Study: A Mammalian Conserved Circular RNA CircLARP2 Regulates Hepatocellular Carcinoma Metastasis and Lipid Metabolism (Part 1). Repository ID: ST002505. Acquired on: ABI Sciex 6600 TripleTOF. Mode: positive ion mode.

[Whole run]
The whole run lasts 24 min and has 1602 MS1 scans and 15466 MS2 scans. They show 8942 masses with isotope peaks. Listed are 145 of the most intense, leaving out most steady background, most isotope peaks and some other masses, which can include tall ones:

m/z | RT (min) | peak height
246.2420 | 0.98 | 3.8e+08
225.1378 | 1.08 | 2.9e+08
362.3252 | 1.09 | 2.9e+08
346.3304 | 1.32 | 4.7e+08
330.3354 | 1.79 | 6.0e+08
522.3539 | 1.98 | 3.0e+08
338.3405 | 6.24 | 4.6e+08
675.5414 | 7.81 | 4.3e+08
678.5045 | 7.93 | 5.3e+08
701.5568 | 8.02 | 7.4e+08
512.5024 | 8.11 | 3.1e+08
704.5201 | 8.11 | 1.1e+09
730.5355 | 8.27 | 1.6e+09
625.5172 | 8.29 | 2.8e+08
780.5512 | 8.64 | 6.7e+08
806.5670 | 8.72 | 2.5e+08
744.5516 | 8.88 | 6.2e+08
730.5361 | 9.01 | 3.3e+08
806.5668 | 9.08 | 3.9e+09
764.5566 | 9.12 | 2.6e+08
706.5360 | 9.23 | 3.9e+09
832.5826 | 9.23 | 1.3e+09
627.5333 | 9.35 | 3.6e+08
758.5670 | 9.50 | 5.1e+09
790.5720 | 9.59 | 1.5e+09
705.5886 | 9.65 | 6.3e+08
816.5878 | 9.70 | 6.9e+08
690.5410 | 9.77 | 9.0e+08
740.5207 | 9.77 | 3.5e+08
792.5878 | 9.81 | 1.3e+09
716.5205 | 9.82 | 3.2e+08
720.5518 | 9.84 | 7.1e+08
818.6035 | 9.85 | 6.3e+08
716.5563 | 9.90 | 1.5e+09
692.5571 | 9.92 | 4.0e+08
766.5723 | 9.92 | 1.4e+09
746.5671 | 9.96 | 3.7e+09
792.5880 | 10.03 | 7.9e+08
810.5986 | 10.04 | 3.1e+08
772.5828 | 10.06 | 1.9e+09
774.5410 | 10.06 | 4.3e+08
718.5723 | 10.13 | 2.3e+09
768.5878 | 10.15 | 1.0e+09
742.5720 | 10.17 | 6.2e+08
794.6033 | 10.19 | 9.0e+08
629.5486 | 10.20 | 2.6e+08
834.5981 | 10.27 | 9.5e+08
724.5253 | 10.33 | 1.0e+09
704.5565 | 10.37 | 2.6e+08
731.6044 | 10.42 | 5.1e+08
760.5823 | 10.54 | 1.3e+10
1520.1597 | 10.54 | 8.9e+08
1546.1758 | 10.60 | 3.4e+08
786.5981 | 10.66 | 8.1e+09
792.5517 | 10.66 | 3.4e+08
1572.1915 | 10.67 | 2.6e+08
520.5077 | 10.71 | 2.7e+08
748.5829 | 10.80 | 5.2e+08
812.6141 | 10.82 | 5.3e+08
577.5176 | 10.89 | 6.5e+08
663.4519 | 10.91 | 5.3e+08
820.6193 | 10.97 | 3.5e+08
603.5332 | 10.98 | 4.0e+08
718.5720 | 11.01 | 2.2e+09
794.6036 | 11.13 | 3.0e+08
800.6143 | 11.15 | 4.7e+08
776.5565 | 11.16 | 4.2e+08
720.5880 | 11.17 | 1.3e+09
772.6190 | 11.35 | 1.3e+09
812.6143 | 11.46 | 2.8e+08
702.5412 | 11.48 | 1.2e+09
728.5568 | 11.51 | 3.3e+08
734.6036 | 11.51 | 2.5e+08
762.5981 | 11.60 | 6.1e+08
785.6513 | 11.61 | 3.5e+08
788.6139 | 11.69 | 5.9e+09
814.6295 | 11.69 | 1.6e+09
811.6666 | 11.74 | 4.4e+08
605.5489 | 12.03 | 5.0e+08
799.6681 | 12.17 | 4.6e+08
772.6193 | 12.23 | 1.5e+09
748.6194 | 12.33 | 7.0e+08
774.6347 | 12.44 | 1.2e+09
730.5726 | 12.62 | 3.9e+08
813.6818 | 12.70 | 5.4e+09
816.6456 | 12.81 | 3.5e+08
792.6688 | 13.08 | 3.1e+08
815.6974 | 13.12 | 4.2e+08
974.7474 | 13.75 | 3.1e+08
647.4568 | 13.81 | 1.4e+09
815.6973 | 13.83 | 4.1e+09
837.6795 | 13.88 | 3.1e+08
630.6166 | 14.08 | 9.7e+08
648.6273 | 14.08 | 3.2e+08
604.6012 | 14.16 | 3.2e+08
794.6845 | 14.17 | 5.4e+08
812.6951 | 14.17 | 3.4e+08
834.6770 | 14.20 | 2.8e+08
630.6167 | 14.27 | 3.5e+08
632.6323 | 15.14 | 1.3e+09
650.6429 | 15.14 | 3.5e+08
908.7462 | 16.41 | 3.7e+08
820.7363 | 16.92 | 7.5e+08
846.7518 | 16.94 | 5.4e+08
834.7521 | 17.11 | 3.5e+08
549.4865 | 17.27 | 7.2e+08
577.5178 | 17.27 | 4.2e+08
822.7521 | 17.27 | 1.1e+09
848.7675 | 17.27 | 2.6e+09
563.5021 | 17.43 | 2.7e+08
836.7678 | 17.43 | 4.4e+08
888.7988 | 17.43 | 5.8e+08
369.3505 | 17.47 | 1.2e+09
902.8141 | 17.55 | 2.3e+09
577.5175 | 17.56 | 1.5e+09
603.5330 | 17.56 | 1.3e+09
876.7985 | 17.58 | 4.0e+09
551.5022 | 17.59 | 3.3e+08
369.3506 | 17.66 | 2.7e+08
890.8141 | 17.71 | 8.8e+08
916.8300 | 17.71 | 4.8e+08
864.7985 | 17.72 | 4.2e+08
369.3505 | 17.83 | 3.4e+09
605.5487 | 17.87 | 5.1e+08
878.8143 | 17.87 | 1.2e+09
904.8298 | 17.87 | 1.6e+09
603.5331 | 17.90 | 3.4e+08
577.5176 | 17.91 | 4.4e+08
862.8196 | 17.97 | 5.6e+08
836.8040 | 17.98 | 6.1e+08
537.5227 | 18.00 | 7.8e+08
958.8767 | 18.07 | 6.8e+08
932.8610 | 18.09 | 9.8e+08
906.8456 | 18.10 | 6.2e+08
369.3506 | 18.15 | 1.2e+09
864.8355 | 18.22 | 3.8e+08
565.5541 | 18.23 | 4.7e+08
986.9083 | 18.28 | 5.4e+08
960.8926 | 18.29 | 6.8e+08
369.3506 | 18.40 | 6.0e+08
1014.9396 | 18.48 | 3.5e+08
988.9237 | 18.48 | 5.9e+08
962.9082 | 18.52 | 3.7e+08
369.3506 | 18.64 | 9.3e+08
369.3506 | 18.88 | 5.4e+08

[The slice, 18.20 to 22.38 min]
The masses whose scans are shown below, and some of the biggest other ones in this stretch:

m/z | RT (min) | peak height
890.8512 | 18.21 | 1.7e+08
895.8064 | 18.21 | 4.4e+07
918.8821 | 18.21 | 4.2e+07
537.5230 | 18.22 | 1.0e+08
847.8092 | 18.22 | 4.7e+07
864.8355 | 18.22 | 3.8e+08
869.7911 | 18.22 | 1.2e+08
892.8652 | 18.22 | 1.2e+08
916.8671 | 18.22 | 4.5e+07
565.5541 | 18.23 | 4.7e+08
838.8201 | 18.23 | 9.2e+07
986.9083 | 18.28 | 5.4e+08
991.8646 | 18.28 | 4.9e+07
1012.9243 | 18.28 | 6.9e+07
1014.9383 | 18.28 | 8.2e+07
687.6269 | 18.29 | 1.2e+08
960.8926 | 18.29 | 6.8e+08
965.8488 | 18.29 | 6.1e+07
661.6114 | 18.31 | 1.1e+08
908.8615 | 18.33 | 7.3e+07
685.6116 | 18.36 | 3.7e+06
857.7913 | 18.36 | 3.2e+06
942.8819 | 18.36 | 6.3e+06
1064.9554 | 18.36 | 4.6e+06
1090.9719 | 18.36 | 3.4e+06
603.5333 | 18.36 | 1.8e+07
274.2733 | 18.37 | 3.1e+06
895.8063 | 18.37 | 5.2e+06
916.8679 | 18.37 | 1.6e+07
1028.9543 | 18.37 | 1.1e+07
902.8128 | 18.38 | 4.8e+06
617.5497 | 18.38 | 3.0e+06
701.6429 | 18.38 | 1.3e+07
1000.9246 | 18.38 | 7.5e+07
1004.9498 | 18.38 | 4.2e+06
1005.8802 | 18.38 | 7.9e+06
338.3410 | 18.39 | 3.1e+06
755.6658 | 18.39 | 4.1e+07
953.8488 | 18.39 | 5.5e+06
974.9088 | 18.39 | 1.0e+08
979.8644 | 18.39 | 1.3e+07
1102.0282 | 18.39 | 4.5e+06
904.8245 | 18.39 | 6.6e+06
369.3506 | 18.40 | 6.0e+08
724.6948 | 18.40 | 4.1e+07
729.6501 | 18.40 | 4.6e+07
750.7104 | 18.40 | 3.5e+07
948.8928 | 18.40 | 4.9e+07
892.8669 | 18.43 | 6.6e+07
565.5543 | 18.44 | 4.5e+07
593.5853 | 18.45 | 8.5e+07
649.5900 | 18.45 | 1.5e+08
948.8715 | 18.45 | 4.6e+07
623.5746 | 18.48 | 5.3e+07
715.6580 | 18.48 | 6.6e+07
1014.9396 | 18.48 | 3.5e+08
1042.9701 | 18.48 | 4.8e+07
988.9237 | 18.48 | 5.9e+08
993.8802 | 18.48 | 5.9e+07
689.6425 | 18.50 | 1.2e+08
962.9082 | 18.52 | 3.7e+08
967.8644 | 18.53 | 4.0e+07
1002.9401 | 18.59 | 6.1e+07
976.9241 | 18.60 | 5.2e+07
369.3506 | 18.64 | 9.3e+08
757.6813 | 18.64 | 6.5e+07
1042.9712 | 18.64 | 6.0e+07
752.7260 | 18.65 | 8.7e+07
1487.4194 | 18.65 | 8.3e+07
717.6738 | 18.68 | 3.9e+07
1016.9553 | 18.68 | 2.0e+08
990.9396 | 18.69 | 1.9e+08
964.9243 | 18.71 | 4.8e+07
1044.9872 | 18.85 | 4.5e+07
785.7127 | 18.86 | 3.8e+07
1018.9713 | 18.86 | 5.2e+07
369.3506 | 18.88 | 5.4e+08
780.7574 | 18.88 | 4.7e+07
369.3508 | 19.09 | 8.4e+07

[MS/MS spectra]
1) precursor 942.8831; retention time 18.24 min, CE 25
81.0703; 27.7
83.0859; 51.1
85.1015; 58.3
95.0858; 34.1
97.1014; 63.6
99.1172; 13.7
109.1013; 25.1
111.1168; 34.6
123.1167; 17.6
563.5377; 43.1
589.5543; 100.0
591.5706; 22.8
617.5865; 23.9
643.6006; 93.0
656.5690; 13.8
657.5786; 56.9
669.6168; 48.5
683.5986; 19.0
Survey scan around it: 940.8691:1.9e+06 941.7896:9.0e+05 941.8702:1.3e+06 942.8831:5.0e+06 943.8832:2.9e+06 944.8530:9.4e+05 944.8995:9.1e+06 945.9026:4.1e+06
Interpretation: Ion C61H116NO5+, likely [M+NH4]+ of C61H112O5; structure open. (p = 0.77).
Annotated peaks: 81.0703 C6H9+; 83.0859 C6H11+; 85.1015 C6H13+; 95.0858 C7H11+; 97.1014 C7H13+; 99.1172 C7H15+; 109.1013 C8H13+; 111.1168 C8H15+; 123.1167 C9H15+; 589.5543 C39H73O3+; 591.5706 C39H75O3+; 617.5865 C41H77O3+; 643.6006 C43H79O3+; 669.6168 C45H81O3+

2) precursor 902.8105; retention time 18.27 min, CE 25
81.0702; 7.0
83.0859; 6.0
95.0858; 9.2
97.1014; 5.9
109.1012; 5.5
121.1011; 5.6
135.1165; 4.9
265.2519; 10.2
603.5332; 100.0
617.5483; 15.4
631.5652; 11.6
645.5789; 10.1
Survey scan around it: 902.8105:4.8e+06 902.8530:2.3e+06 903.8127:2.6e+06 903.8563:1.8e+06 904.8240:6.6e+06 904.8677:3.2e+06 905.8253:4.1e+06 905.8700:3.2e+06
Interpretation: Ion formula probably C57H108NO6+.
Annotated peaks: 81.0702 C6H9+; 83.0859 C6H11+; 95.0858 C7H11+; 97.1014 C7H13+; 109.1012 C8H13+; 121.1011 C9H13+; 135.1165 C10H15+; 265.2519 C18H33O+; 603.5332 C39H71O4+; 631.5652 C41H75O4+

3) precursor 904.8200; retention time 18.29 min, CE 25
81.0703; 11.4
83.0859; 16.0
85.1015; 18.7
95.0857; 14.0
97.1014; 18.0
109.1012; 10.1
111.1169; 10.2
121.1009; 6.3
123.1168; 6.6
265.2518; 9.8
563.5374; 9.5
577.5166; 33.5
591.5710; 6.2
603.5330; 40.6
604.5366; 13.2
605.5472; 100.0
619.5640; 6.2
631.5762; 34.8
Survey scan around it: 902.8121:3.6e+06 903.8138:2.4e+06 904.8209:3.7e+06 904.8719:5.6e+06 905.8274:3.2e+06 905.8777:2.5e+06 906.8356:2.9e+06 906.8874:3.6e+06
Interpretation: Ion formula probably C57H108NO6+. What was isolated is the M+2 isotope of that ion. (p = 0.82) The spectrum may be mixed.

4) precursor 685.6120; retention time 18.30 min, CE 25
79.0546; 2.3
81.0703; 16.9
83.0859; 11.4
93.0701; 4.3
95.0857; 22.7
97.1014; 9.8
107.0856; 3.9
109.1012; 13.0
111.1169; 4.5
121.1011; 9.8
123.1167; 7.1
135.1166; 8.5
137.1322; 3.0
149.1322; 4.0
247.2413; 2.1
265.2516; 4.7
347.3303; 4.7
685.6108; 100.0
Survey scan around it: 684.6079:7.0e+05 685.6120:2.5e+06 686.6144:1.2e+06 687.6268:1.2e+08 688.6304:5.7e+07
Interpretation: Ion C45H81O4+, likely [M+H-H2O]+ of C45H82O5; structure open. (p = 0.94). Likely class: Glycerolipids.
Annotated peaks: 79.0546 C6H7+; 81.0703 C6H9+; 83.0859 C6H11+; 93.0701 C7H9+; 95.0857 C7H11+; 97.1014 C7H13+; 107.0856 C8H11+; 109.1012 C8H13+; 111.1169 C8H15+; 121.1011 C9H13+; 123.1167 C9H15+; 135.1166 C10H15+; 137.1322 C10H17+; 149.1322 C11H17+; 247.2413 C18H31+; 347.3303 C24H43O+; 685.6108 C45H81O4+ (precursor)

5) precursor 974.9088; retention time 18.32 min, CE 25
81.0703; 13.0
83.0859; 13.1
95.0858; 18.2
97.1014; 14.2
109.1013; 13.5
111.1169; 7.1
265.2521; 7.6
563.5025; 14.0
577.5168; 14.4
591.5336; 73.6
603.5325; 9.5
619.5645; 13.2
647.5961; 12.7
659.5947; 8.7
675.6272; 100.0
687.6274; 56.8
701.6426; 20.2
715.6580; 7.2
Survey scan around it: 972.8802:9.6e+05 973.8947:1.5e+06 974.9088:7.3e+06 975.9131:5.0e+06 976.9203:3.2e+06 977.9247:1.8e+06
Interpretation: Lipid: TG 59:2 (C62H116O6, [M+NH4]+).
Annotated peaks: 81.0703 C6H9+; 83.0859 C6H11+; 95.0858 C7H11+; 97.1014 C7H13+; 109.1013 C8H13+; 111.1169 C8H15+; 265.2521 C18H33O+; 563.5025 C36H67O4+; 591.5336 C38H71O4+; 619.5645 C40H75O4+; 647.5961 C42H79O4+; 675.6272 C44H83O4+; 687.6274 C45H83O4+; 701.6426 C46H85O4+; 715.6580 C47H87O4+

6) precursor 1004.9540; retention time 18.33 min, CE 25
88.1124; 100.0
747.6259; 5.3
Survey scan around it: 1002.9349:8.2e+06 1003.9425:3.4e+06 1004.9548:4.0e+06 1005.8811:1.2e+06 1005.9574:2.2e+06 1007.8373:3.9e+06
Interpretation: Ion formula probably C64H126NO6+. (p = 0.79)

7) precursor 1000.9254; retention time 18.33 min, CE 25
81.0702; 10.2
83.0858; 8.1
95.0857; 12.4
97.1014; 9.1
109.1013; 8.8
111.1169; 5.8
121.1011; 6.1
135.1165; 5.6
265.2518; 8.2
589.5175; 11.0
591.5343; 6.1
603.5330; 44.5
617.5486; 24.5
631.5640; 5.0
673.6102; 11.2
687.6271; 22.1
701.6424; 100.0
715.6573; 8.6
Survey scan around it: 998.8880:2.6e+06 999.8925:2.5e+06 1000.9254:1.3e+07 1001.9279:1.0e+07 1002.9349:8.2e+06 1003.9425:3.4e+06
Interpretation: [M+NH4]+ of TG 61:3, C64H118O6 (rule-based lipid annotation).
Annotated peaks: 81.0702 C6H9+; 83.0858 C6H11+; 95.0857 C7H11+; 97.1014 C7H13+; 109.1013 C8H13+; 111.1169 C8H15+; 121.1011 C9H13+; 135.1165 C10H15+; 265.2518 C18H33O+; 589.5175 C38H69O4+; 591.5343 C38H71O4+; 603.5330 C39H71O4+; 617.5486 C40H73O4+; 687.6271 C45H83O4+; 701.6424 C46H85O4+

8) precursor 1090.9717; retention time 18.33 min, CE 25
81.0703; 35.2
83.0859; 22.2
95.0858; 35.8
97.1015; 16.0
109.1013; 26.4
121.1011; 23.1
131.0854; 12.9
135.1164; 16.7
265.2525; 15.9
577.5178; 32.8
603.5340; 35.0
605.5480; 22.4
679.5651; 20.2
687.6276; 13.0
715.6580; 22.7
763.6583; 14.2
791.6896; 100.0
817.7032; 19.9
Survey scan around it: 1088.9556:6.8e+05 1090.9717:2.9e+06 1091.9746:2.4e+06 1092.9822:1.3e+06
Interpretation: Ion C71H128NO6+, likely [M+NH4]+ of C71H124O6; structure open. (p = 0.77).
Annotated peaks: 81.0703 C6H9+; 83.0859 C6H11+; 95.0858 C7H11+; 97.1015 C7H13+; 109.1013 C8H13+; 121.1011 C9H13+; 131.0854 C10H11+; 135.1164 C10H15+; 265.2525 C18H33O+; 603.5340 C39H71O4+; 679.5651 C45H75O4+; 687.6276 C45H83O4+; 715.6580 C47H87O4+; 763.6583 C51H87O4+; 791.6896 C53H91O4+

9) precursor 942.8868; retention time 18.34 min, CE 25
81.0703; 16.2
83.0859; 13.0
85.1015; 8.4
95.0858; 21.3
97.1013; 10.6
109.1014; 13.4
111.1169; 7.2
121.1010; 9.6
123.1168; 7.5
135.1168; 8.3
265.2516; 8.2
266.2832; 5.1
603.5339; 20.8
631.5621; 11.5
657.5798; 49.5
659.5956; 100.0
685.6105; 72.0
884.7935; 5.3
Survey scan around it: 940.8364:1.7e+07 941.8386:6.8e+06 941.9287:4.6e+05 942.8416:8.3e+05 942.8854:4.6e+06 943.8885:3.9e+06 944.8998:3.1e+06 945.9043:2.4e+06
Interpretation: Low-mass fragments fit 135.1168 C10H15+, 123.1168 C9H15+, 121.1010 C9H13+, 111.1169 C8H15+, 109.1014 C8H13+, 97.1013 C7H13+, 95.0858 C7H11+, 85.1015 C6H13+, 83.0859 C6H11+, 81.0703 C6H9+.

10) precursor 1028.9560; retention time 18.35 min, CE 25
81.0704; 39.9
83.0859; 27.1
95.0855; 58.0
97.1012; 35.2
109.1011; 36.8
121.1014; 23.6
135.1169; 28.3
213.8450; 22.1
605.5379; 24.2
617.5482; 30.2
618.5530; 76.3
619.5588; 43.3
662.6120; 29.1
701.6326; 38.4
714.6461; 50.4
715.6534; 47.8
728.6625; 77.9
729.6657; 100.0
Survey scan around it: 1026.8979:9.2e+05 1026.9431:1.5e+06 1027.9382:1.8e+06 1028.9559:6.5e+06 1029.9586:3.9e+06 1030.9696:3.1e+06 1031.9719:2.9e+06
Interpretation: Ion formula probably C66H126NO6+.

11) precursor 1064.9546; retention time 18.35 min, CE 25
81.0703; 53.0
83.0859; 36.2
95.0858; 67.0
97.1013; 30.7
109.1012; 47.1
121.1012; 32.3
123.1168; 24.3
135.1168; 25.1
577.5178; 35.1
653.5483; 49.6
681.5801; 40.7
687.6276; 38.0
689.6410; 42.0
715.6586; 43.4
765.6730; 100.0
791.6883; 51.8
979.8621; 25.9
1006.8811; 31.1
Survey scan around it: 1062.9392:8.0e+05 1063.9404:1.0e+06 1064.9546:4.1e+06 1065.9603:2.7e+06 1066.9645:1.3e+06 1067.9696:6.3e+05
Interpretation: Ion formula C69H126NO6+; adduct and structure open. (p = 0.91). Likely class: Glycerolipids.
Annotated peaks: 81.0703 C6H9+; 83.0859 C6H11+; 95.0858 C7H11+; 97.1013 C7H13+; 109.1012 C8H13+; 121.1012 C9H13+; 123.1168 C9H15+; 135.1168 C10H15+; 681.5801 C45H77O4+; 687.6276 C45H83O4+; 715.6586 C47H87O4+; 1006.8811 C65H116NO6+ loss of C4H10

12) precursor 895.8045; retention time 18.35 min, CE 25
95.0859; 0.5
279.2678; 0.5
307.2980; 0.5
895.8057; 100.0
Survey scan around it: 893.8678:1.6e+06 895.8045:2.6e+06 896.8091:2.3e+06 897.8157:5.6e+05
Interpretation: Ion formula probably C57H108NaO5+.
Annotated peaks: 95.0859 C7H11+; 279.2678 C19H35O+; 307.2980 C19H40NaO+; 895.8057 C57H108NaO5+ (precursor)

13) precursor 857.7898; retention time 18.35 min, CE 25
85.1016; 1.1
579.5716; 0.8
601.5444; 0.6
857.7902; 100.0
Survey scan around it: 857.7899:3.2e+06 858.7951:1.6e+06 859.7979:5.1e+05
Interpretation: Ion formula probably C54H106NaO5+.
Annotated peaks: 85.1016 C6H13+; 579.5716 C38H75O3+; 857.7902 C54H106NaO5+ (precursor)

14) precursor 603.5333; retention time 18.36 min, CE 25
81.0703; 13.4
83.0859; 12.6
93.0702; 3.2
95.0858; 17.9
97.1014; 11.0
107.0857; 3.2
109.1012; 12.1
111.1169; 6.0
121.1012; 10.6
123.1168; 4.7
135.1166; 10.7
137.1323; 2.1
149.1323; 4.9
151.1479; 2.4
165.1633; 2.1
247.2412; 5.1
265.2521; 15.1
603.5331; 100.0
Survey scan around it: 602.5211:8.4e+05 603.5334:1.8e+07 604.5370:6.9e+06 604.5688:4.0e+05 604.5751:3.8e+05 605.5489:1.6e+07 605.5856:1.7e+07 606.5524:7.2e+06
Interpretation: Ion formula C39H71O4+; adduct and structure open. (p = 1.00). Likely class: Glycerolipids.
Annotated peaks: 81.0703 C6H9+; 83.0859 C6H11+; 93.0702 C7H9+; 95.0858 C7H11+; 97.1014 C7H13+; 107.0857 C8H11+; 109.1012 C8H13+; 111.1169 C8H15+; 121.1012 C9H13+; 123.1168 C9H15+; 135.1166 C10H15+; 137.1323 C10H17+; 149.1323 C11H17+; 151.1479 C11H19+; 165.1633 C12H21+; 247.2412 C18H31+; 265.2521 C18H33O+; 603.5331 C39H71O4+ (precursor)

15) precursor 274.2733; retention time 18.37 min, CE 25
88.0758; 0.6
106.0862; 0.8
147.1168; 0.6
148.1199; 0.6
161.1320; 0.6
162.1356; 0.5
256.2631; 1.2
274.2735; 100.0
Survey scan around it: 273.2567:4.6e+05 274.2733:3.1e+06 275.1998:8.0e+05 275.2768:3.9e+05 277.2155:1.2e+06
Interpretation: [M+H]+ of C16H35NO2; a weak lead is Lauryldiethanolamine, CCCCCCCCCCCCN(CCO)CCO or something close to it. (p = 0.63).
Annotated peaks: 88.0758 C4H10NO+ loss of C12H26O; 106.0862 C4H12NO2+ loss of C12H24; 256.2631 C16H34NO+ loss of H2O; 274.2735 C16H36NO2+ (precursor)

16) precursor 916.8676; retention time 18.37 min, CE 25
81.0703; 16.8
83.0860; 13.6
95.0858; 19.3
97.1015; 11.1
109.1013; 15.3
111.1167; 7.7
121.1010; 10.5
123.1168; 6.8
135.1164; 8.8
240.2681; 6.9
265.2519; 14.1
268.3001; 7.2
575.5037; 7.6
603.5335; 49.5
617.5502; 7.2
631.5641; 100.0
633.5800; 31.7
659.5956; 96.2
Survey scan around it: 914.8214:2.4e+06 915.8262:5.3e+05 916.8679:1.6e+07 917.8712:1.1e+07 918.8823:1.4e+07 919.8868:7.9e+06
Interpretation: Ion formula probably C59H114NO5+. (p = 0.80).
Annotated peaks: 81.0703 C6H9+; 83.0860 C6H11+; 95.0858 C7H11+; 97.1015 C7H13+; 109.1013 C8H13+; 111.1167 C8H15+; 121.1010 C9H13+; 123.1168 C9H15+; 135.1164 C10H15+; 240.2681 C16H34N+; 265.2519 C18H33O+; 268.3001 C18H38N+; 575.5037 C37H67O4+; 603.5335 C39H71O4+; 617.5502 C40H73O4+; 633.5800 C41H77O4+; 659.5956 C43H79O4+

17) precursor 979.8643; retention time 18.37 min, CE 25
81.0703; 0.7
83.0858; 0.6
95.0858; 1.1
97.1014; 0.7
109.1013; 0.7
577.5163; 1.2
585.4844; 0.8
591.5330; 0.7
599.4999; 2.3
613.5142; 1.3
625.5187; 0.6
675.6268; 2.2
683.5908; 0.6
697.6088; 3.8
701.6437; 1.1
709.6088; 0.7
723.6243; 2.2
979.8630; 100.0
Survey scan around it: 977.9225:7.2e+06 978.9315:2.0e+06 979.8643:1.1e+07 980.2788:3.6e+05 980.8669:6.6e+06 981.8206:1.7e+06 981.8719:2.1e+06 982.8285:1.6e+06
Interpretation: Elutes with scan 5, and together they fit one molecule, C62H116O6, as [M+NH4]+ there and [M+Na]+ here. The ion is then C62H116NaO6+.
Annotated peaks: 81.0703 C6H9+; 83.0858 C6H11+; 95.0858 C7H11+; 97.1014 C7H13+; 109.1013 C8H13+; 577.5163 C35H70NaO4+; 585.4844 C36H66NaO4+; 591.5330 C36H72NaO4+; 599.4999 C37H68NaO4+; 625.5187 C39H70NaO4+; 697.6088 C44H82NaO4+; 709.6088 C45H82NaO4+; 723.6243 C46H84NaO4+; 979.8630 C62H116NaO6+ (precursor)

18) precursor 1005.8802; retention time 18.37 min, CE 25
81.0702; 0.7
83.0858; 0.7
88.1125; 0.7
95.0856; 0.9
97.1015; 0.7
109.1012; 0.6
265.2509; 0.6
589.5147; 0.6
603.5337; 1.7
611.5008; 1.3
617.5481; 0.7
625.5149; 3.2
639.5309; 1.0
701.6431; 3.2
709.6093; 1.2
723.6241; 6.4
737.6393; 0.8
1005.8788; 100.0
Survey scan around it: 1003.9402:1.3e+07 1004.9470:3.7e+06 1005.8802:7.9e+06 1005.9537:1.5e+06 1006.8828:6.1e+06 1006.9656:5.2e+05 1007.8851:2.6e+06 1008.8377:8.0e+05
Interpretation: Comes out with scan 7, and together they fit one molecule, C64H118O6, as [M+NH4]+ there and [M+Na]+ here. The ion is then C64H118NaO6+.
Annotated peaks: 81.0702 C6H9+; 83.0858 C6H11+; 95.0856 C7H11+; 97.1015 C7H13+; 109.1012 C8H13+; 265.2509 C16H34NaO+; 611.5008 C38H68NaO4+; 617.5481 C38H74NaO4+; 625.5149 C39H70NaO4+; 639.5309 C40H72NaO4+; 709.6093 C45H82NaO4+; 723.6241 C46H84NaO4+; 1005.8788 C64H118NaO6+ (precursor)

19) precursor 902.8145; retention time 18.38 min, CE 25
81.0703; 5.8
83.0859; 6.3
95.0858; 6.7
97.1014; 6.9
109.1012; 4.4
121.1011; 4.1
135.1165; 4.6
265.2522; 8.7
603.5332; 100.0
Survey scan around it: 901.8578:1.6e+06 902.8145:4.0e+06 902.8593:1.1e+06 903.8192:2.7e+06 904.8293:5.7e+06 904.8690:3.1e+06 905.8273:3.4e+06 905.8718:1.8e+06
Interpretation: Lipid: TG 54:3 (C57H104O6, [M+NH4]+).
Annotated peaks: 81.0703 C6H9+; 83.0859 C6H11+; 95.0858 C7H11+; 97.1014 C7H13+; 109.1012 C8H13+; 121.1011 C9H13+; 135.1165 C10H15+; 265.2522 C18H33O+; 603.5332 C39H71O4+

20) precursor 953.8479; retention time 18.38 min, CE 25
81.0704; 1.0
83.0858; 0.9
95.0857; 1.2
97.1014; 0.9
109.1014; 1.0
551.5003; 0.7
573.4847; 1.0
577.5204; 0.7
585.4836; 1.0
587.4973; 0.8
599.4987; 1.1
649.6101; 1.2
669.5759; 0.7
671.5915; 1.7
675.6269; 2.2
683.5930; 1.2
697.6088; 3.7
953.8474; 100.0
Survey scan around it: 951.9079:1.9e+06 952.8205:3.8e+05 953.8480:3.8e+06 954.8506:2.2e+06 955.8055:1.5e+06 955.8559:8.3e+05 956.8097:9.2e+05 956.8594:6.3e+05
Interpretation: Ion formula probably C60H114NaO6+.
Annotated peaks: 81.0704 C6H9+; 83.0858 C6H11+; 95.0857 C7H11+; 97.1014 C7H13+; 109.1014 C8H13+; 551.5003 C33H68NaO4+; 573.4847 C35H66NaO4+; 577.5204 C37H69O4+; 585.4836 C36H66NaO4+; 649.6101 C40H82NaO4+; 683.5930 C43H80NaO4+; 697.6088 C44H82NaO4+; 953.8474 C60H114NaO6+ (precursor)

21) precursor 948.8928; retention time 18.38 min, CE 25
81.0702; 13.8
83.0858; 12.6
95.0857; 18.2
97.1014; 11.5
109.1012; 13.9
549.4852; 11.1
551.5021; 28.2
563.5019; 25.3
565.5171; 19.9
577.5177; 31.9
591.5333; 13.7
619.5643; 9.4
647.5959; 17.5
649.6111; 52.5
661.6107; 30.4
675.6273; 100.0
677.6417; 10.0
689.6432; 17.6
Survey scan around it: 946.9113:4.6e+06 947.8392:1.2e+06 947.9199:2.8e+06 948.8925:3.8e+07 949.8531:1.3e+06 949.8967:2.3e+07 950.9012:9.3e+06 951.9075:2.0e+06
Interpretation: [M+NH4]+ of TG 57:1, C60H114O6 (rule-based lipid annotation).
Annotated peaks: 81.0702 C6H9+; 83.0858 C6H11+; 95.0857 C7H11+; 97.1014 C7H13+; 109.1012 C8H13+; 551.5021 C35H67O4+; 563.5019 C36H67O4+; 577.5177 C37H69O4+; 591.5333 C38H71O4+; 619.5643 C40H75O4+; 647.5959 C42H79O4+; 649.6111 C42H81O4+; 675.6273 C44H83O4+; 689.6432 C45H85O4+

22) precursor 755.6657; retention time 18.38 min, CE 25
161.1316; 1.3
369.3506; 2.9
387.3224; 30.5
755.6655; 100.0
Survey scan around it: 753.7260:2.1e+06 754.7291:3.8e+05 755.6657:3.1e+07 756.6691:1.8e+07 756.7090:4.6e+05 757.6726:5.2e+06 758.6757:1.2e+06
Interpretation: A weak lead: CE 24:2, C51H88O2, [M+Na]+. (p = 0.79).
Annotated peaks: 161.1316 C12H17+; 369.3506 C27H45+; 387.3224 C24H44NaO2+; 755.6655 C51H88NaO2+ (precursor)

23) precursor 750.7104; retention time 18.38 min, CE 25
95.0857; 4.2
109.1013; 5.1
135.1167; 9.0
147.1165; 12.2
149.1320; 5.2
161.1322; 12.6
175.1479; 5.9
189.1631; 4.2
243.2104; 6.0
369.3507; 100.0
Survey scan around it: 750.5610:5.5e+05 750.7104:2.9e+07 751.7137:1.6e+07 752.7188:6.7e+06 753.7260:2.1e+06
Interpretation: Appears at about the same time as scan 22, and the two masses fit one molecule, C51H88O2, as [M+Na]+ there and [M+NH4]+ here. Lipid: CE 24:2 (C51H88O2, [M+NH4]+).
Annotated peaks: 95.0857 C7H11+; 109.1013 C8H13+; 135.1167 C10H15+; 147.1165 C11H15+; 149.1320 C11H17+; 161.1322 C12H17+; 175.1479 C13H19+; 189.1631 C14H21+; 243.2104 C18H27+; 369.3507 C27H45+

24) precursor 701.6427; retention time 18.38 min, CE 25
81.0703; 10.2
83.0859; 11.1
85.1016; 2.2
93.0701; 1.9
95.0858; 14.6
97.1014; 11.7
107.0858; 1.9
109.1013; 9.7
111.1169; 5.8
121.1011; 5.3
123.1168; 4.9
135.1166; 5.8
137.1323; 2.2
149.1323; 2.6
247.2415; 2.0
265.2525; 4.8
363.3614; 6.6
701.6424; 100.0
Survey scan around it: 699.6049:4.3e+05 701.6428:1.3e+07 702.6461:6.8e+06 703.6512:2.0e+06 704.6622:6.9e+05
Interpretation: Comes out with scan 5, whose fragments include this mass, so it may be a piece formed before the scan. From this scan alone: Ion formula probably C46H85O4+. (p = 0.86).
Annotated peaks: 81.0703 C6H9+; 83.0859 C6H11+; 85.1016 C6H13+; 93.0701 C7H9+; 95.0858 C7H11+; 97.1014 C7H13+; 107.0858 C8H11+; 109.1013 C8H13+; 111.1169 C8H15+; 121.1011 C9H13+; 123.1168 C9H15+; 135.1166 C10H15+; 137.1323 C10H17+; 149.1323 C11H17+; 247.2415 C18H31+; 265.2525 C18H33O+; 363.3614 C25H47O+; 701.6424 C46H85O4+ (precursor)

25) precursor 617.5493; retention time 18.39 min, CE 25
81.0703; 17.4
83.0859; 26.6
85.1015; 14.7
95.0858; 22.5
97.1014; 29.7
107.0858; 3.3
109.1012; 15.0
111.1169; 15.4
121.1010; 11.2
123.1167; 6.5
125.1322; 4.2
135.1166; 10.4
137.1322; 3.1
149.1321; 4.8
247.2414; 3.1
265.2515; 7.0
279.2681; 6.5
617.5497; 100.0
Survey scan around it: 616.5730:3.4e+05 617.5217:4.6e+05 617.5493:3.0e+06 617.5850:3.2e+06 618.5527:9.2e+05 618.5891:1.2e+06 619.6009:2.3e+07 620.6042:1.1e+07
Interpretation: Ion formula probably C40H73O4+. The spectrum may be mixed.
Annotated peaks: 81.0703 C6H9+; 83.0859 C6H11+; 85.1015 C6H13+; 95.0858 C7H11+; 97.1014 C7H13+; 107.0858 C8H11+; 109.1012 C8H13+; 111.1169 C8H15+; 121.1010 C9H13+; 123.1167 C9H15+; 125.1322 C9H17+; 135.1166 C10H15+; 137.1322 C10H17+; 149.1321 C11H17+; 247.2414 C18H31+; 279.2681 C19H35O+; 617.5497 C40H73O4+ (precursor)

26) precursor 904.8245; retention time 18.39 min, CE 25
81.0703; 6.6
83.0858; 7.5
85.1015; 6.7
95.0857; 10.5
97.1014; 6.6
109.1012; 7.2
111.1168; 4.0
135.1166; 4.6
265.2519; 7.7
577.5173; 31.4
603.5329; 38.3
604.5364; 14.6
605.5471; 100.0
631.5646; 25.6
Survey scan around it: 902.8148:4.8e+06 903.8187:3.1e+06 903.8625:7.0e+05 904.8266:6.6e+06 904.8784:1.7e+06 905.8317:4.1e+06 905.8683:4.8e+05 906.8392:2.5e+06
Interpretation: Ion formula probably C57H108NO6+. What was isolated is the M+2 isotope of that ion.

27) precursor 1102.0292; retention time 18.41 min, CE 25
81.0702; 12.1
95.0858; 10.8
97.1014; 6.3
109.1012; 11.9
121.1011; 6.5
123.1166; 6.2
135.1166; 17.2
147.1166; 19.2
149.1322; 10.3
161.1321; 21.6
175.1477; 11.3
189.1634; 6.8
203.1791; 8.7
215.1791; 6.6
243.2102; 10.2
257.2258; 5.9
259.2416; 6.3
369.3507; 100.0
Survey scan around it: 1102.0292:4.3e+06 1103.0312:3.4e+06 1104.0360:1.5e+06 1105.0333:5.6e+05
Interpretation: Low-mass fragments fit 161.1321 C12H17+, 149.1322 C11H17+, 147.1166 C11H15+, 135.1166 C10H15+, 123.1166 C9H15+, 121.1011 C9H13+, 109.1012 C8H13+, 97.1014 C7H13+, 95.0858 C7H11+, 81.0702 C6H9+.

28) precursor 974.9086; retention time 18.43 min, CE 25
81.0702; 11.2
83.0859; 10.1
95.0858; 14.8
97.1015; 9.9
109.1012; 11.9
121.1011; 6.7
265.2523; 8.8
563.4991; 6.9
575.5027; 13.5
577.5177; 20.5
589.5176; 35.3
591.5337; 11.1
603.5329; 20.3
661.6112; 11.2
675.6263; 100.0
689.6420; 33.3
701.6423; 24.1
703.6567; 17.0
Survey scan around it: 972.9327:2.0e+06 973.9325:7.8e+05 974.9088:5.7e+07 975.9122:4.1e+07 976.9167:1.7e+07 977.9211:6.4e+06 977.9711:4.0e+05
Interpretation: Lipid: TG 59:2 (C62H116O6, [M+NH4]+).
Annotated peaks: 81.0702 C6H9+; 83.0859 C6H11+; 95.0858 C7H11+; 97.1015 C7H13+; 109.1012 C8H13+; 121.1011 C9H13+; 265.2523 C18H33O+; 575.5027 C37H67O4+; 577.5177 C37H69O4+; 589.5176 C38H69O4+; 591.5337 C38H71O4+; 661.6112 C43H81O4+; 701.6423 C46H85O4+

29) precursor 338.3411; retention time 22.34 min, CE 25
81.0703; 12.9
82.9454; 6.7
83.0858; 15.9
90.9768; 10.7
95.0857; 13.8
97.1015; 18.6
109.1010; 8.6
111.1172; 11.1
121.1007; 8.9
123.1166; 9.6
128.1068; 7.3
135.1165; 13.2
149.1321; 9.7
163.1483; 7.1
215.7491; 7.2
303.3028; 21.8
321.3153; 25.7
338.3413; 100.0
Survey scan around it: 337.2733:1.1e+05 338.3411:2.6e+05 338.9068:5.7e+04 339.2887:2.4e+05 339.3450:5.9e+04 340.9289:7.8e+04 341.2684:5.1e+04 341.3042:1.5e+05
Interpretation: Lipid FA 22:1 amide (C22H43NO, [M+H]+); chains and positions are not fixed. (p = 0.93).
Annotated peaks: 81.0703 C6H9+; 83.0858 C6H11+; 95.0857 C7H11+; 97.1015 C7H13+; 109.1010 C8H13+; 111.1172 C8H15+; 121.1007 C9H13+; 123.1166 C9H15+; 128.1068 C7H14NO+; 135.1165 C10H15+; 149.1321 C11H17+; 163.1483 C12H19+; 321.3153 C22H41O+ loss of NH3; 338.3413 C22H44NO+ (precursor)

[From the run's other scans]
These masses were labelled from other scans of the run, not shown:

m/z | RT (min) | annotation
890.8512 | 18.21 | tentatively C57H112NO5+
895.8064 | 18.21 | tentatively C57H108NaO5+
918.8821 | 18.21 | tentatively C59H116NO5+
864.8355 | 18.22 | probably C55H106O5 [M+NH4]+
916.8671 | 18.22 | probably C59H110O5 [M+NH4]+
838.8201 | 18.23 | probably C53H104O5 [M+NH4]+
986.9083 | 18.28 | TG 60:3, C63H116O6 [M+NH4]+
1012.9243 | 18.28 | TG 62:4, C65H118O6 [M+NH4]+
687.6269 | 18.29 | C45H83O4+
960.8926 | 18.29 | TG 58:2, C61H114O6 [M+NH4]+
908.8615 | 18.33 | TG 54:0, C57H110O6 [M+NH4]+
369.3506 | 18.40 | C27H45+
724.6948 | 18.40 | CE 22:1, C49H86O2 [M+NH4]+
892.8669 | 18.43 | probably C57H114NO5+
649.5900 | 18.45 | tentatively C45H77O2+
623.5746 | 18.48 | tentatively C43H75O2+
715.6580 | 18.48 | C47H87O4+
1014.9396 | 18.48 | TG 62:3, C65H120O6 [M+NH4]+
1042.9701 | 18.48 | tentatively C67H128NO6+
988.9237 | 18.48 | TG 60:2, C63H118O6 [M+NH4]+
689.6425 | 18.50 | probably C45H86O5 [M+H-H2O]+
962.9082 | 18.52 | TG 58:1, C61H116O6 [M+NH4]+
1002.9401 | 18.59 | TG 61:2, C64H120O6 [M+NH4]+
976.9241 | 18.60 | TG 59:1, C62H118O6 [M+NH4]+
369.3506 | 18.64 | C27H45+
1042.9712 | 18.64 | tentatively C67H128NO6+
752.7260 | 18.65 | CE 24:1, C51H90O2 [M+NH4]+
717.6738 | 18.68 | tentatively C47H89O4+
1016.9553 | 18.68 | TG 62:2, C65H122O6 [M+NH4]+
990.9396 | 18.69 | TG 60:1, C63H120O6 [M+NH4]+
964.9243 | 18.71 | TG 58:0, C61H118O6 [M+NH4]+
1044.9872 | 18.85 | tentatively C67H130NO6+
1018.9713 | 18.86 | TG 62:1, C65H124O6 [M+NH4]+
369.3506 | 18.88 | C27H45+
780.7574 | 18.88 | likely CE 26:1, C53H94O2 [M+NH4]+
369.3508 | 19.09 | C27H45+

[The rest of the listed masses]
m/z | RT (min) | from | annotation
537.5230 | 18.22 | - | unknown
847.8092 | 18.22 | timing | probably [M+H]+ of the molecule that gives 864.8355 (C55H106O5)
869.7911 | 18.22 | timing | probably [M+Na]+ of the molecule that gives 864.8355 (C55H106O5)
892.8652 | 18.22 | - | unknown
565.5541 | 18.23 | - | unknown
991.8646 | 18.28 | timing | probably [M+Na]+ of the molecule that gives 986.9083 (TG 60:3)
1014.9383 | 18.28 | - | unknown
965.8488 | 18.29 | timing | probably [M+Na]+ of the molecule that gives 960.8926 (TG 58:2)
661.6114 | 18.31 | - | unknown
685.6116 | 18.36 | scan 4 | probably C45H82O5 [M+H-H2O]+
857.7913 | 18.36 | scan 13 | tentatively C54H106NaO5+
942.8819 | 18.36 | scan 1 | probably C61H112O5 [M+NH4]+
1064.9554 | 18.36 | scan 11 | C69H126NO6+
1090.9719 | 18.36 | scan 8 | probably C71H124O6 [M+NH4]+
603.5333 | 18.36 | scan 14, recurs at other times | C39H71O4+ (perhaps background, or a peak's tail)
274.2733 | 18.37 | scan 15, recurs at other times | tentatively Lauryldiethanolamine or an isomer, C16H35NO2 [M+H]+, usually a lab contaminant (perhaps background, or a peak's tail)
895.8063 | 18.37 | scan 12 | tentatively C57H108NaO5+
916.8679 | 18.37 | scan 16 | tentatively C59H114NO5+
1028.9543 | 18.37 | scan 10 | tentatively C66H126NO6+
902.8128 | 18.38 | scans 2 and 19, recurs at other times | TG 54:3, C57H104O6 [M+NH4]+ (perhaps background, or a peak's tail)
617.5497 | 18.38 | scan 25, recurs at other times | tentatively C40H73O4+ (the spectrum may be mixed) (perhaps background, or a peak's tail)
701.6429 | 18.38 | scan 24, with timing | C46H85O4+, probably an in-source fragment of the molecule that gives 974.9088 (TG 59:2)
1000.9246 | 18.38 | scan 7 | TG 61:3, C64H118O6 [M+NH4]+
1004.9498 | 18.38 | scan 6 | tentatively C64H126NO6+
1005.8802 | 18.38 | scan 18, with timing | probably [M+Na]+ of the molecule that gives 1000.9246 (TG 61:3)
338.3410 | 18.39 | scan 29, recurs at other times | FA 22:1 amide, C22H43NO [M+H]+, usually a lab contaminant (perhaps background, or a peak's tail)
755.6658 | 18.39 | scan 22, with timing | probably [M+Na]+ of the molecule that gives 750.7104 (CE 24:2)
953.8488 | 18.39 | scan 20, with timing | probably [M+Na]+ of the molecule that gives 948.8928 (TG 57:1)
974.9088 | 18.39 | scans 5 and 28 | TG 59:2, C62H116O6 [M+NH4]+
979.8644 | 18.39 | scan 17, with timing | probably [M+Na]+ of the molecule that gives 974.9088 (TG 59:2)
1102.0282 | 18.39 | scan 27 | unknown
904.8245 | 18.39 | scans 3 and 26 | perhaps an isotope peak of C57H108NO6+
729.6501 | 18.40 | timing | probably [M+Na]+ of the molecule that gives 724.6948 (CE 22:1)
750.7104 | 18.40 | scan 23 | CE 24:2, C51H88O2 [M+NH4]+
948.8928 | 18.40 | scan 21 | TG 57:1, C60H114O6 [M+NH4]+
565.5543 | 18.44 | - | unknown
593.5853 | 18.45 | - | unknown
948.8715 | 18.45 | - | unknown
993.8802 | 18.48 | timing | probably [M+Na]+ of the molecule that gives 988.9237 (TG 60:2)
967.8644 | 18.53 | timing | probably [M+Na]+ of the molecule that gives 962.9082 (TG 58:1)
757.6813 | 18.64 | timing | probably [M+Na]+ of the molecule that gives 752.7260 (CE 24:1)
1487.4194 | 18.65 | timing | probably [2M+NH4]+ of the molecule that gives 752.7260 (CE 24:1)
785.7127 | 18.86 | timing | probably [M+Na]+ of the molecule that gives 780.7574 (likely CE 26:1)

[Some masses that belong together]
- At 18.22 min, 3 masses probably come from one molecule, C55H106O5: 864.8355 [M+NH4]+, 847.8092 [M+H]+ and 869.7911 [M+Na]+.
- At 18.28 min, 2 masses probably come from one molecule, TG 60:3 (C63H116O6): 986.9083 [M+NH4]+ and 991.8646 [M+Na]+.
- At 18.29 min, 2 masses probably come from one molecule, TG 58:2 (C61H114O6): 960.8926 [M+NH4]+ and 965.8488 [M+Na]+.
- At 18.38 min, 2 masses probably come from one molecule, TG 61:3 (C64H118O6): 1000.9246 [M+NH4]+ and 1005.8802 [M+Na]+.
- At 18.39 min, 3 masses probably come from one molecule, TG 59:2 (C62H116O6): 974.9088 [M+NH4]+, 979.8644 [M+Na]+ and 701.6429 fragment.
- At 18.40 min, 2 masses probably come from one molecule, TG 57:1 (C60H114O6): 948.8928 [M+NH4]+ and 953.8488 [M+Na]+.
- At 18.40 min, 2 masses probably come from one molecule, CE 24:2 (C51H88O2): 750.7104 [M+NH4]+ and 755.6658 [M+Na]+.
- At 18.40 min, 2 masses probably come from one molecule, CE 22:1 (C49H86O2): 724.6948 [M+NH4]+ and 729.6501 [M+Na]+.
- At 18.48 min, 2 masses probably come from one molecule, TG 60:2 (C63H118O6): 988.9237 [M+NH4]+ and 993.8802 [M+Na]+.
- At 18.52 min, 2 masses probably come from one molecule, TG 58:1 (C61H116O6): 962.9082 [M+NH4]+ and 967.8644 [M+Na]+.
- At 18.65 min, 3 masses probably come from one molecule, CE 24:1 (C51H90O2): 752.7260 [M+NH4]+, 757.6813 [M+Na]+ and 1487.4194 [2M+NH4]+.
- At 18.88 min, 2 masses probably come from one molecule, likely CE 26:1 (C53H94O2): 780.7574 [M+NH4]+ and 785.7127 [M+Na]+.